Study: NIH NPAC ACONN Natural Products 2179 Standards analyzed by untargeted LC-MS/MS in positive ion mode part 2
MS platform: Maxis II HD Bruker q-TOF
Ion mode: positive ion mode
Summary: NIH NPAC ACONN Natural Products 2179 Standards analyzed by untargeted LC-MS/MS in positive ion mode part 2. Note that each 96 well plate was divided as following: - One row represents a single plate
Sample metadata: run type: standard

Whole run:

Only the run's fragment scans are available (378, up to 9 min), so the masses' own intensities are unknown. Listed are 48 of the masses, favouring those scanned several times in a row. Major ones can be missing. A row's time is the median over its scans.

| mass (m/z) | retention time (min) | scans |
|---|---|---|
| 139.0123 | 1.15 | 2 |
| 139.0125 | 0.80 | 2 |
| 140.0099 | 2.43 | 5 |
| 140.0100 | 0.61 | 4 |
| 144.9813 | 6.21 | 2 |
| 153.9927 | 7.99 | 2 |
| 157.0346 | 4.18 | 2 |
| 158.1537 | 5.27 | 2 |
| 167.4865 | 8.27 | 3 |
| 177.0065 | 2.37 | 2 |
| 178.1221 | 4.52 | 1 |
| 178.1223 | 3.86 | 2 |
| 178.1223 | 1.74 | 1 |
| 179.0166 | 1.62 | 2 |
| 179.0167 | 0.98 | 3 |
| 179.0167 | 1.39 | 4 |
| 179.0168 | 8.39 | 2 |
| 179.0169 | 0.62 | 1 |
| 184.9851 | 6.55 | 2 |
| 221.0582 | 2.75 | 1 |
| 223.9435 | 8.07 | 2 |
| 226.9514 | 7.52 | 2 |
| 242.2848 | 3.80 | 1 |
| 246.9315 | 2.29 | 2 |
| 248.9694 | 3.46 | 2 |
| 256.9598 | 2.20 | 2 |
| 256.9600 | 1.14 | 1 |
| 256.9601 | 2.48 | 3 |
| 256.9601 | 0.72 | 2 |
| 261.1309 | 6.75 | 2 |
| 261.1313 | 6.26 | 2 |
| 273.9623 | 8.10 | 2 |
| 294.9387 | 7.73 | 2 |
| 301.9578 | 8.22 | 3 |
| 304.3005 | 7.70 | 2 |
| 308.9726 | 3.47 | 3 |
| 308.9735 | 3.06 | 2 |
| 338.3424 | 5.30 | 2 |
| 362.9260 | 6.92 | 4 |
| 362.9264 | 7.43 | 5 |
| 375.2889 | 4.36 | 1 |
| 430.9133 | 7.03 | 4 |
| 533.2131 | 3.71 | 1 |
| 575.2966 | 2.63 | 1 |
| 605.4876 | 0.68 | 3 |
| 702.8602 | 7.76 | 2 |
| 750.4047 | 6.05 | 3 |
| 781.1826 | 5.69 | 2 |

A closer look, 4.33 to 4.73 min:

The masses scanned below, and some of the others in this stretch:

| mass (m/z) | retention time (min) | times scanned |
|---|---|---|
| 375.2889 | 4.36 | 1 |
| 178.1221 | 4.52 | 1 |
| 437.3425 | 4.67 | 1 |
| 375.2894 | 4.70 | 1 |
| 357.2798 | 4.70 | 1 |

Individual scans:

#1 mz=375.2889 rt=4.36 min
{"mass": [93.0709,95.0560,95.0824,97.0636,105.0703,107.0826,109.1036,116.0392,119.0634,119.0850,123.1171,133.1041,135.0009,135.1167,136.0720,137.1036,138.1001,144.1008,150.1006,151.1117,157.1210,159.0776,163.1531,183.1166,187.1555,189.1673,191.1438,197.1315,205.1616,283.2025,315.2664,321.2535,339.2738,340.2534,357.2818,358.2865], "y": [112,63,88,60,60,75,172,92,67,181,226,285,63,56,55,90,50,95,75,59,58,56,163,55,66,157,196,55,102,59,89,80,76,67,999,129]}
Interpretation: Composition C24H39O3+; not identified further.

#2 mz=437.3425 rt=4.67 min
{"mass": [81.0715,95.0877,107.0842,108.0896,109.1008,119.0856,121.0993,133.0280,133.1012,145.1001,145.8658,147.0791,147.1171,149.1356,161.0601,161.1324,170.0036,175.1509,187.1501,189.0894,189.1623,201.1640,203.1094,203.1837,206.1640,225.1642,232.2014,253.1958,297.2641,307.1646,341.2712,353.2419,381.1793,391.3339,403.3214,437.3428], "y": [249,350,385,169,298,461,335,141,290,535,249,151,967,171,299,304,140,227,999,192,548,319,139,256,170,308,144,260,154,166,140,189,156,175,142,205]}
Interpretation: Composition C30H45O2+; not identified further.

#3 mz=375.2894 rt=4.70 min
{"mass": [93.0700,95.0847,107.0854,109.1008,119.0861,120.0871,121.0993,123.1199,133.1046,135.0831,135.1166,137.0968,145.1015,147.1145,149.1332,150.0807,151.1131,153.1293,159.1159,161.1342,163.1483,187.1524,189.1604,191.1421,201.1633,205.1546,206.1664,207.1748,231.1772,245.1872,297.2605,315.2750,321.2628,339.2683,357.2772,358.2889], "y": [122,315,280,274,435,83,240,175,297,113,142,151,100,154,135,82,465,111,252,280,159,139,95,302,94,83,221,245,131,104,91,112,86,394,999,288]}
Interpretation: Composition C24H39O3+; not identified further.
Candidates for C24H38O3 [M+H]+, with the chance of each:
CC(=O)C1CCC2(C)C1C(O)CC1C3(C)CCC(=O)C(C)(C)C3CCC12C, p=0.36
something else, p=0.64

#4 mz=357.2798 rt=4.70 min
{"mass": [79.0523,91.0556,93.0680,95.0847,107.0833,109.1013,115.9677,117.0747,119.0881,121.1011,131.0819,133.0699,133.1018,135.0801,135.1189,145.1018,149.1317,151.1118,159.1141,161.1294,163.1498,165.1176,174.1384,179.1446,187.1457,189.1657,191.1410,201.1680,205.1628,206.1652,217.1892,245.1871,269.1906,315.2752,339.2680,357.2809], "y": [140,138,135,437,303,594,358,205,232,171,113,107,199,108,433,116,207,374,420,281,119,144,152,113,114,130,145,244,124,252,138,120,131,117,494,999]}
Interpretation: Composition C24H37O2+; not identified further.

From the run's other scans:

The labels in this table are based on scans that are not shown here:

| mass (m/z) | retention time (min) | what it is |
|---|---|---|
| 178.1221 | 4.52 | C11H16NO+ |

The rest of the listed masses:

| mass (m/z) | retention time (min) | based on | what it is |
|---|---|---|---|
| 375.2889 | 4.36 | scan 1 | C24H39O3+ |
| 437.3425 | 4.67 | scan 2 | C30H45O2+ |
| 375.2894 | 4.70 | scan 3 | C24H39O3+ |
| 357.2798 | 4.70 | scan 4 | C24H37O2+ |